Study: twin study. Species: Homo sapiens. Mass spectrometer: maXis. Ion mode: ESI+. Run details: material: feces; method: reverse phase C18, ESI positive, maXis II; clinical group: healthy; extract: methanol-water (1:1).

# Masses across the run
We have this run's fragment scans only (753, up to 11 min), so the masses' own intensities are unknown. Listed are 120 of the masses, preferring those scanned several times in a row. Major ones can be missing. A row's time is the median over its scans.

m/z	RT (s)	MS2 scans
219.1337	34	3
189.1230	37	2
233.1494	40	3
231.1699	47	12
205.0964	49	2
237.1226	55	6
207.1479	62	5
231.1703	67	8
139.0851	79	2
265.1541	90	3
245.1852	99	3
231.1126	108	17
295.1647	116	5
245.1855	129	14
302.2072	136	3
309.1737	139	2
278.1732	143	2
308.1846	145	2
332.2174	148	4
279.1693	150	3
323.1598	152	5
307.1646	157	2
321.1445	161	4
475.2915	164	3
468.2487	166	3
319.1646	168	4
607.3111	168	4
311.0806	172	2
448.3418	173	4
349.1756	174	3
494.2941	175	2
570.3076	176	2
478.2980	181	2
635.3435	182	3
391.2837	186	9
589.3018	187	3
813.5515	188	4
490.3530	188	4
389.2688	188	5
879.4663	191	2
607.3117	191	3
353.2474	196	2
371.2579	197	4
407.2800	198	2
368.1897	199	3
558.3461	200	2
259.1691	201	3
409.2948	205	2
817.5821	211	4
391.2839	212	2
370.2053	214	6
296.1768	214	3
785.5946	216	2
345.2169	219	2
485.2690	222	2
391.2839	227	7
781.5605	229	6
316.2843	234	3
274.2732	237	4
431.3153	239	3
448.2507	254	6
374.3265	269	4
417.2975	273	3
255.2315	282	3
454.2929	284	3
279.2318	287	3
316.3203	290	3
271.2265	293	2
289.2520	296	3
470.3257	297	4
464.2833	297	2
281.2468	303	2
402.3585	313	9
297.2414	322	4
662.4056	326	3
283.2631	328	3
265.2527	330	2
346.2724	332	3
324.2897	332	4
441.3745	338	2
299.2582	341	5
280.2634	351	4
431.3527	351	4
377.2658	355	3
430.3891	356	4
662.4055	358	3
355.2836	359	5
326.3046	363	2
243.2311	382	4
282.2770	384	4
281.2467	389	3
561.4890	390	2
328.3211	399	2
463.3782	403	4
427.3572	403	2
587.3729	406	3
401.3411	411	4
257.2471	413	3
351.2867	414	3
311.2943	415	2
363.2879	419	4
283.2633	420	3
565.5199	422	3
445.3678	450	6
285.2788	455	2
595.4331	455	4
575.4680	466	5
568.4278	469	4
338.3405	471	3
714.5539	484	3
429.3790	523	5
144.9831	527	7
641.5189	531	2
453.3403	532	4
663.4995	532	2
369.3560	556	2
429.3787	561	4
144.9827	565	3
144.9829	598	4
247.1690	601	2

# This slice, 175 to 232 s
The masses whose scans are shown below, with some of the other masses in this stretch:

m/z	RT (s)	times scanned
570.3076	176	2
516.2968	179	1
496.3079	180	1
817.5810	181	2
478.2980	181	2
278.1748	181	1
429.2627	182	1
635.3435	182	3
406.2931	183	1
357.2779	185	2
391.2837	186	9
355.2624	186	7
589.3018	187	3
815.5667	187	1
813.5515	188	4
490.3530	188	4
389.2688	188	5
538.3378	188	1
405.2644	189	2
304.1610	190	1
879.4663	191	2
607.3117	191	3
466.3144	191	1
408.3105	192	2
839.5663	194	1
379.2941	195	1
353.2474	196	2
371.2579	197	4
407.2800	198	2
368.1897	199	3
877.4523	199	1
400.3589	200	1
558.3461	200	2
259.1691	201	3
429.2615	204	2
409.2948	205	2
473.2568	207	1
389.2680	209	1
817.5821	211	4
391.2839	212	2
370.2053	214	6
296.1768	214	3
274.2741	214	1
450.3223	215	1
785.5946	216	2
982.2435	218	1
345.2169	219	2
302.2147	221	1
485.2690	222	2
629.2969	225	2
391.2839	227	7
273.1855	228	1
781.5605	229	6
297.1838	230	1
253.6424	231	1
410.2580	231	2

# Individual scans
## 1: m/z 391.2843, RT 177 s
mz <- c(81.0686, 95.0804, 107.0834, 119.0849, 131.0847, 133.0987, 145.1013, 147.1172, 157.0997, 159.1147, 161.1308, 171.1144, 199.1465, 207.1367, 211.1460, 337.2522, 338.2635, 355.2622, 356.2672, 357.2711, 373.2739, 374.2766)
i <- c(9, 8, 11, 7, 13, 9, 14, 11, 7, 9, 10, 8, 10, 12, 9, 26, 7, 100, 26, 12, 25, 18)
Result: Precursor loses H2O to 373.2739, 2 H2O to 355.2622, 3 H2O to 337.2522. Likely cholic acid, CC(CCC(=O)O)C1CCC2C3C(O)CC4CC(O)CCC4(C)C3CC(O)C12C or a close isomer (C24H40O5, [M+H-H2O]+). Estimated probability 0.74.
Candidates, with the chance of each: cholic acid, CC(CCC(=O)O)C1CCC2C3C(O)CC4CC(O)CCC4(C)C3CC(O)C12C as [M+H-H2O]+ 18% | CC(CCC(=O)O)C1CCC2C3CCC4CC(O)CCC4(C)C34OC4CC12C as [M+H]+ 4% | 3beta-Hydroxy-11-oxo-5beta-cholan-24-oic Acid, CC(CCC(=O)O)C1CCC2C3CCC4CC(O)CCC4(C)C3C(=O)CC12C as [M+H]+ 4% | CC(CCC(=O)O)C1CCC2C3C(O)CC4CC(O)CCC4(C)C3C(O)CC12C as [M+H-H2O]+ 4% | 3alpha,12alpha,15alpha-Trihydroxy-5beta-cholan-24-oic Acid, CC(CCC(=O)O)C1CC(O)C2C3CCC4CC(O)CCC4(C)C3CC(O)C12C as [M+H-H2O]+ 4% | other 66%

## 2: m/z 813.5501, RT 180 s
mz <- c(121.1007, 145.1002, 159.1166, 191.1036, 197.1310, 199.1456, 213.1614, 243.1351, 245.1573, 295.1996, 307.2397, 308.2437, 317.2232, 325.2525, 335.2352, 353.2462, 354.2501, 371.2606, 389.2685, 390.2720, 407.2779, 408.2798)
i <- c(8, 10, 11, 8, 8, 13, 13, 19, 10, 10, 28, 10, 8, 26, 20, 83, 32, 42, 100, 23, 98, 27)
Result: Ion formula C48H77O10+; adduct and structure open. Estimated probability 1.00.

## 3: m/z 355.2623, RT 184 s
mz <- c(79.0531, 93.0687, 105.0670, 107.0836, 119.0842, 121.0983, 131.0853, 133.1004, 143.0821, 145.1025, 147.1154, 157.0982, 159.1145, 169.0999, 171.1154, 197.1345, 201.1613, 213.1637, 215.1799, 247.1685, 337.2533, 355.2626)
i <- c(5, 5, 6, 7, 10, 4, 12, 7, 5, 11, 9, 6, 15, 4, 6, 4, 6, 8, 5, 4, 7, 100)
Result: Ion formula C24H35O2+; adduct and structure open. Estimated probability 1.00.

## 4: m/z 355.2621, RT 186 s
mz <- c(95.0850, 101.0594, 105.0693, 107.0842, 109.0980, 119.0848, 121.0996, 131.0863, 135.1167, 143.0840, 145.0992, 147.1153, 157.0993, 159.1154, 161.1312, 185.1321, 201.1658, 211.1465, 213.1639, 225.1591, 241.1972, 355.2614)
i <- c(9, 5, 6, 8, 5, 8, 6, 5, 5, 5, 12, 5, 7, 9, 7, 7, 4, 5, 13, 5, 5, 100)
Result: Ion formula C24H35O2+; adduct and structure open. Estimated probability 0.99. Class: Steroids and steroid derivatives.

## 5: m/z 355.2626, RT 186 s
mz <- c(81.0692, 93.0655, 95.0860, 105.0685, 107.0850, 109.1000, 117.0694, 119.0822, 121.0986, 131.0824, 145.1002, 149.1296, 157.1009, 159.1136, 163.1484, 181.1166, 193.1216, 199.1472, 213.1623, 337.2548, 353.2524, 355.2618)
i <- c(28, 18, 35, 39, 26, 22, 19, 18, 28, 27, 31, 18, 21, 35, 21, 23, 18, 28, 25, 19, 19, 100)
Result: Ion formula C24H35O2+; adduct and structure open.

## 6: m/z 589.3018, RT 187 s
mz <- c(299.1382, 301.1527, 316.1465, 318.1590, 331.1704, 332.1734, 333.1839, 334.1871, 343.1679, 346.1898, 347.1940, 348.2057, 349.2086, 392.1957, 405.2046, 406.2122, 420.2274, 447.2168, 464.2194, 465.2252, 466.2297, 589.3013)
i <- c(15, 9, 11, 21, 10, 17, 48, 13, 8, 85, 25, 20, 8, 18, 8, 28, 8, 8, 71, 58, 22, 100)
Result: Ion C33H41N4O6+, likely [M+H]+ of C33H40N4O6; structure open. Estimated probability 0.83.
Candidates for C33H40N4O6 [M+H]+, with the chance of each: CC=C1C(=CC2=NC(=Cc3[nH]c(CC4NC(=O)C(CC)=C4C)c(C)c3CCC(=O)O)C(CCC(=O)O)=C2C)NC(=O)C1C (in silico) 10% | other 90%

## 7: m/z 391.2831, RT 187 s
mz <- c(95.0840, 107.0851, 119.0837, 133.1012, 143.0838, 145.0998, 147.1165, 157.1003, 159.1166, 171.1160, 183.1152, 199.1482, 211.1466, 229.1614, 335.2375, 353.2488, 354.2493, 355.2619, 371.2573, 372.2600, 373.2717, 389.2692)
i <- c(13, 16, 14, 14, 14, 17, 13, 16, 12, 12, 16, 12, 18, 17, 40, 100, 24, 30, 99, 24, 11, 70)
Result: Precursor loses H2O to 373.2717, 2 H2O to 355.2619. Ion formula C24H39O4+; adduct and structure open.

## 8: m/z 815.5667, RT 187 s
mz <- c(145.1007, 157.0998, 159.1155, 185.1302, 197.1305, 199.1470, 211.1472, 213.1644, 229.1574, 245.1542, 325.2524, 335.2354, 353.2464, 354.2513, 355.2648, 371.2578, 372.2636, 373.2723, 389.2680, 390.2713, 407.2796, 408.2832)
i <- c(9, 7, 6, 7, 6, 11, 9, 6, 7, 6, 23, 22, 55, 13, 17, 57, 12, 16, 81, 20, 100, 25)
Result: Low-mass fragments fit 159.1155 C12H15+, 157.0998 C12H13+, 145.1007 C11H13+.

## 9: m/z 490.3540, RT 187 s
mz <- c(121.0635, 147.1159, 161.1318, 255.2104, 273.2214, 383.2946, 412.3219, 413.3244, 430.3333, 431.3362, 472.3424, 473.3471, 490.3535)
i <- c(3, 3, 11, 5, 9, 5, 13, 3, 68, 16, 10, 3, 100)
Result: Precursor loses H2O to 472.3424, C2H4O2 to 430.3333. Ion C29H48NO5+, likely [M+H]+ of C29H47NO5; structure open.

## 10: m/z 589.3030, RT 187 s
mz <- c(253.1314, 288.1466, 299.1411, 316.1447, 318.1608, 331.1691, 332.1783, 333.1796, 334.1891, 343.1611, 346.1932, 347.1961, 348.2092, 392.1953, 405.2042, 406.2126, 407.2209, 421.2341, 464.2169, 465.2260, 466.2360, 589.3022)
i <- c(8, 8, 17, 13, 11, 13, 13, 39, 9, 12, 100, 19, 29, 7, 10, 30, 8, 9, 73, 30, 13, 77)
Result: Ion C33H41N4O6+, likely [M+H]+ of C33H40N4O6; structure open. Estimated probability 0.82. Class: Tetrapyrroles and derivatives.
Candidates for C33H40N4O6 [M+H]+, with the chance of each: CC=C1C(=CC2=NC(=Cc3[nH]c(CC4NC(=O)C(CC)=C4C)c(C)c3CCC(=O)O)C(CCC(=O)O)=C2C)NC(=O)C1C (in silico) 10% | other 90%

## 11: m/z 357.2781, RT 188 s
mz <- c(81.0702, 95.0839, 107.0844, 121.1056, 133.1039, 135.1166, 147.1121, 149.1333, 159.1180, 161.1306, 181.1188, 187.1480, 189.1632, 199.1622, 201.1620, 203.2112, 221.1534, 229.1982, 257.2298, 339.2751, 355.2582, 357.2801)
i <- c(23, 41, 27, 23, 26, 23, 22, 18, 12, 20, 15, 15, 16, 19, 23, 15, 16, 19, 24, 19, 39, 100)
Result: Low-mass fragments fit 147.1121 C6H15N2O2+, 135.1166 C10H15+, 107.0844 C8H11+, 81.0702 C6H9+.

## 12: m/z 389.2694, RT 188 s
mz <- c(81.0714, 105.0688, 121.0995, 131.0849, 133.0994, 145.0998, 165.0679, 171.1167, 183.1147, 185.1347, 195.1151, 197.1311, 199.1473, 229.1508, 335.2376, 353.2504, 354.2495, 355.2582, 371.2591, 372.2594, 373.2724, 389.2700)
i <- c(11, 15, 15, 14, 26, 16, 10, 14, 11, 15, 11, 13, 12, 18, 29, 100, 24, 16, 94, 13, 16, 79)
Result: Precursor loses H2O to 371.2591, 3 H2O to 335.2376. Low-mass fragments fit 171.1167 C13H15+, 145.0998 C11H13+, 131.0849 C10H11+, 105.0688 C8H9+. Tentative formulas, best first: C21H41O4S+ 0.09.

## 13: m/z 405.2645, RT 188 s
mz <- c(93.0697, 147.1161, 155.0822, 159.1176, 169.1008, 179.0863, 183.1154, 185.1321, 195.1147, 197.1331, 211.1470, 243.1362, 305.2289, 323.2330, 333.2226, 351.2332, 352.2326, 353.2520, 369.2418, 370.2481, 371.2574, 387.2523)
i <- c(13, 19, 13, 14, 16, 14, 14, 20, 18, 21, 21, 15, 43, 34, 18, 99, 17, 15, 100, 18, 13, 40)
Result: Precursor loses H2O to 387.2523, 2 H2O to 369.2418, 3 H2O to 351.2332. Ion formula C24H37O5+; adduct and structure open. This scan alone may not settle the call.

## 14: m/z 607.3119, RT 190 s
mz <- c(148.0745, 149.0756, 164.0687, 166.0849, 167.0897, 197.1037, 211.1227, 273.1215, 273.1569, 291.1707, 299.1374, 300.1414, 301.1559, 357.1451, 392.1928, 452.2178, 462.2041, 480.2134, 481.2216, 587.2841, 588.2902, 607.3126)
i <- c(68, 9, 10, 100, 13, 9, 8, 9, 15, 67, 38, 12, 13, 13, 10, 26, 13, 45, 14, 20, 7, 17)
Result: Ion C33H43N4O7+, likely [M+H]+ of C33H42N4O7; structure open. Estimated probability 0.73.

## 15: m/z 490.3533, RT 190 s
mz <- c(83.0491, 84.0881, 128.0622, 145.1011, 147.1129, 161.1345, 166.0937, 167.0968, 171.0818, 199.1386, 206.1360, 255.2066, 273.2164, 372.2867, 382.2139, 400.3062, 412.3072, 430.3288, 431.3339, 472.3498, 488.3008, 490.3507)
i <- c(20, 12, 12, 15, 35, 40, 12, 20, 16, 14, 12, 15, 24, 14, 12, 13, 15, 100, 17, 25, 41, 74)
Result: Precursor loses C6H6 to 412.3072. Tentative composition C29H48NO5+.

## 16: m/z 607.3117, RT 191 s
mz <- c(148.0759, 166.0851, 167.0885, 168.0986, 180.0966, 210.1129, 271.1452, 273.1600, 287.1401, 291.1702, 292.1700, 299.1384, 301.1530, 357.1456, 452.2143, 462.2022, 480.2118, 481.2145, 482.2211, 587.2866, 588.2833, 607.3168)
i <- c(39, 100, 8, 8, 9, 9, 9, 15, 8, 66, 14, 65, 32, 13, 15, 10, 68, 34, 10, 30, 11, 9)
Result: Ion C33H43N4O7+, likely [M+H]+ of C33H42N4O7; structure open. Estimated probability 0.73.

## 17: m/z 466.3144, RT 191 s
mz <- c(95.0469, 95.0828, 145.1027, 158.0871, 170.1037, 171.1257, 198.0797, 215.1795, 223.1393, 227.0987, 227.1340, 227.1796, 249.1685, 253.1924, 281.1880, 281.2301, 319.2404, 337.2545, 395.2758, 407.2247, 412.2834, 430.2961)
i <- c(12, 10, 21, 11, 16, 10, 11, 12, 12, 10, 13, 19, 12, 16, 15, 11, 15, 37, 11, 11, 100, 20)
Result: Ion formula C26H44NO6+; adduct and structure open. Estimated probability 0.99.

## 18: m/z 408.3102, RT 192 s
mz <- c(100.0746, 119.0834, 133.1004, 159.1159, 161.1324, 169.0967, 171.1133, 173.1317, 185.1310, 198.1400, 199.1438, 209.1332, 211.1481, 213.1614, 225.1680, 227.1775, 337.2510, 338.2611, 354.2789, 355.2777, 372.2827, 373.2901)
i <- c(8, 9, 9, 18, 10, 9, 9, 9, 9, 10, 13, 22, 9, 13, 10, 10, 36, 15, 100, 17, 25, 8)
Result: Precursor loses 3 H2O to 354.2789. Ion C24H42NO4+, likely [M+H]+ of C24H41NO4; structure open. Estimated probability 0.76.
Candidates for C24H41NO4 [M+H]+, with the chance of each: CC(CCC(N)=O)C1CCC2C3C(O)CC4CC(O)CCC4(C)C3CC(O)C12C 39% | CC(CCC(=O)O)C1CCC2C3C(O)CC4CC(N)CCC4(C)C3CC(O)C12C 9% | other 52%

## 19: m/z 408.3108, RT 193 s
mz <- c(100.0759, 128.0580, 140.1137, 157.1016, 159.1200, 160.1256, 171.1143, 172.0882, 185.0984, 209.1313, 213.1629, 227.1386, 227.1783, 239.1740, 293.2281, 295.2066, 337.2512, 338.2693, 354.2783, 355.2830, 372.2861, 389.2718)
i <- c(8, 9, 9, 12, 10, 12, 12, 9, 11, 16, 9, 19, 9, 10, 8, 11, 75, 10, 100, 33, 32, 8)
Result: Precursor loses 3 H2O to 354.2783. Ion C24H42NO4+, likely [M+H]+ of C24H41NO4; structure open. Estimated probability 0.79. Class: Steroids and steroid derivatives.
Candidates for C24H41NO4 [M+H]+, with the chance of each: CC(CCC(N)=O)C1CCC2C3C(O)CC4CC(O)CCC4(C)C3CC(O)C12C 39% | CC(CCC(=O)O)C1CCC2C3C(O)CC4CC(N)CCC4(C)C3CC(O)C12C 6% | other 55%

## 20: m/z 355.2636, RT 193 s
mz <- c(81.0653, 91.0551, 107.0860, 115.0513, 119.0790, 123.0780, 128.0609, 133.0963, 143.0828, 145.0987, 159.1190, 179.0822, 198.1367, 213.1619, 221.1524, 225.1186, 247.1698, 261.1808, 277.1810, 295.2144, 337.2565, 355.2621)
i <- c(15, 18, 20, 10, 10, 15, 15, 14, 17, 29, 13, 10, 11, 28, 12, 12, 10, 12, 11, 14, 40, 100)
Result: Tentative composition C24H35O2+.

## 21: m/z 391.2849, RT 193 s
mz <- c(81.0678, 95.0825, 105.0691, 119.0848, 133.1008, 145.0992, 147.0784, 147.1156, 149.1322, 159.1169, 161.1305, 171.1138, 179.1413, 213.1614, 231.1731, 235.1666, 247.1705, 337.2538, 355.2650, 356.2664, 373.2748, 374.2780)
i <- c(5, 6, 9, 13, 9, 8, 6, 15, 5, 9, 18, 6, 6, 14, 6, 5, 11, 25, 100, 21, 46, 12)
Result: Precursor loses H2O to 373.2748, 3 H2O to 337.2538. Ion formula C24H39O4+; adduct and structure open. This scan alone may not settle the call.

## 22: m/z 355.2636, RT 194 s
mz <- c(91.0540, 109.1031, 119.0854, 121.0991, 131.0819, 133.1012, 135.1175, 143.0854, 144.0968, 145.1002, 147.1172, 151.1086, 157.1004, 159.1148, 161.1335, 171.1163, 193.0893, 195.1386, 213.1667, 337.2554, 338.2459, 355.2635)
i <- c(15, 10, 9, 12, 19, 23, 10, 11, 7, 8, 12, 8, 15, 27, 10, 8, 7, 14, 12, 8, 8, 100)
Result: Tentative composition C24H35O2+.

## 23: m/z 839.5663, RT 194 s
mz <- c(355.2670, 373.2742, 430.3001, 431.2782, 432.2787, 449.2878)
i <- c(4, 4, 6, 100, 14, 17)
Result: Ion formula C48H80NaO10+; adduct and structure open. Estimated probability 1.00.

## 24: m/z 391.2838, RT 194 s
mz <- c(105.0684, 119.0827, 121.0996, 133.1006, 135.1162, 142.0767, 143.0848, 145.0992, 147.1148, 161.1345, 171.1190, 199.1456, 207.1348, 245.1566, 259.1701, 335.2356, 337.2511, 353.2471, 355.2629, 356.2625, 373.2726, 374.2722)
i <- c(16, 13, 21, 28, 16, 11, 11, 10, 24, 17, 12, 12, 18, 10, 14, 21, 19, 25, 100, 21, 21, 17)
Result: Precursor loses H2O to 373.2726, 2 H2O to 355.2629, 3 H2O to 337.2511. Ion formula C24H39O4+; adduct and structure open.

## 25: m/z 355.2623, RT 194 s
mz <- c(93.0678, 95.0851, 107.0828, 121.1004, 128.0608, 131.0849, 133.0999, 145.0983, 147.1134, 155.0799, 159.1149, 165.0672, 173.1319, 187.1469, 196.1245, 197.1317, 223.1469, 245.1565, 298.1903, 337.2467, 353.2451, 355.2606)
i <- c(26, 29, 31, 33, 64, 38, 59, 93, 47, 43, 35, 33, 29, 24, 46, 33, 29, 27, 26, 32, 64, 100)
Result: Tentative composition C24H35O2+.

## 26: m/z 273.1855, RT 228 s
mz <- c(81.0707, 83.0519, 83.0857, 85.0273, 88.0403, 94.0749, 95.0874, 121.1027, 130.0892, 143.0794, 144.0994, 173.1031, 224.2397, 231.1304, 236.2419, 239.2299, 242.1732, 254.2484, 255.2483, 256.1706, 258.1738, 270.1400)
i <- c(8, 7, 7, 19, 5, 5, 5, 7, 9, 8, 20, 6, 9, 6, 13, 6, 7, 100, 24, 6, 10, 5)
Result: Low-mass fragments fit 85.0273 C4H5O2+, 83.0857 C6H11+.

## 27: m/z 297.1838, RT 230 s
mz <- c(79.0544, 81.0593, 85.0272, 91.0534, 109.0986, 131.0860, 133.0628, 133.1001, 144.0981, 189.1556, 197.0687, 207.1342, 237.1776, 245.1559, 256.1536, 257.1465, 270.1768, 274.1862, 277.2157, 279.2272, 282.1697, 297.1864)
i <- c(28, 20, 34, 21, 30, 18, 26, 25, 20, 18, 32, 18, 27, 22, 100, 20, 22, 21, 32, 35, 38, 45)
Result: Low-mass fragments fit 133.1001 C10H13+, 91.0534 C7H7+, 85.0272 C4H5O2+, 79.0544 C6H7+.

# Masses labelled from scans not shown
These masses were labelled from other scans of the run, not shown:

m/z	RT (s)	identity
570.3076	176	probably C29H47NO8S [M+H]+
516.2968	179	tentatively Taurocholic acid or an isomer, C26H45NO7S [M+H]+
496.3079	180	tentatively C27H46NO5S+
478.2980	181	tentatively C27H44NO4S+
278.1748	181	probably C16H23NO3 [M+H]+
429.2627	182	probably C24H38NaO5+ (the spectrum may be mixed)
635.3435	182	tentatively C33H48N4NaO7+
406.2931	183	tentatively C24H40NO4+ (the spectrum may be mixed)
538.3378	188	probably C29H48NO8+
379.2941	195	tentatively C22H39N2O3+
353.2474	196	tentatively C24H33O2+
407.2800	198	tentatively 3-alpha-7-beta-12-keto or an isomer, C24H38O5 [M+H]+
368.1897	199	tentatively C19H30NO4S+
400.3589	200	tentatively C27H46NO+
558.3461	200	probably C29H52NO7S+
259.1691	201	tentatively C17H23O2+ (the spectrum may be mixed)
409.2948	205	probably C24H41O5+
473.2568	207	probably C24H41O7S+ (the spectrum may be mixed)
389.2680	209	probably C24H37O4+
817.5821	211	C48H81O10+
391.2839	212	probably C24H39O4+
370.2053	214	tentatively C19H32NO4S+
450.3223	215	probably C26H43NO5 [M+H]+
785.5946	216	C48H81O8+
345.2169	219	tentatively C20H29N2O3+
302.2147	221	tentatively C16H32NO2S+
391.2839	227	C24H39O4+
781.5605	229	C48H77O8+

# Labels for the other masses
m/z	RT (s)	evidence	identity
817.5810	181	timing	probably [2M+H]+ of the molecule that gives 391.2837 (likely cholic acid or an isomer)
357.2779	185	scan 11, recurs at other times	unknown (perhaps background, or a peak's tail)
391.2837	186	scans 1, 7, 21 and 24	likely cholic acid or an isomer, C24H40O5 [M+H-H2O]+
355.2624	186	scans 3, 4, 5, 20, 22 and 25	C24H35O2+
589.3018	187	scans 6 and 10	probably C33H40N4O6 [M+H]+
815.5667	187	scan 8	unknown
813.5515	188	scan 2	C48H77O10+
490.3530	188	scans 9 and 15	probably C29H47NO5 [M+H]+
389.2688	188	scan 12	unknown
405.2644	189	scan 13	probably C24H37O5+
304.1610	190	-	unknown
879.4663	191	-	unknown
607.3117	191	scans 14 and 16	probably C33H42N4O7 [M+H]+
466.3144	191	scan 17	C26H44NO6+
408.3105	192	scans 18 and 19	probably C24H41NO4 [M+H]+
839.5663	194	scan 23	C48H80NaO10+
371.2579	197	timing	probably [M+H-2H2O]+ of the molecule that gives 407.2800 (tentatively 3-alpha-7-beta-12-keto or an isomer)
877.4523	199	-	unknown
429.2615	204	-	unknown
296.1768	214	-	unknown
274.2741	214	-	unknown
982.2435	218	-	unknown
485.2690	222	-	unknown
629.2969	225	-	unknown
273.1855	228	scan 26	unknown
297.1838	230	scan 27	unknown
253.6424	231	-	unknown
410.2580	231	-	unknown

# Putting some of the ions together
- At 186 s, 2 masses probably come from one molecule, likely cholic acid or an isomer (C24H40O5): 391.2837 [M+H-H2O]+ and 817.5810 [2M+H]+.
- At 198 s, 2 masses probably come from one molecule, tentatively 3-alpha-7-beta-12-keto or an isomer (C24H38O5): 407.2800 [M+H]+ and 371.2579 [M+H-2H2O]+.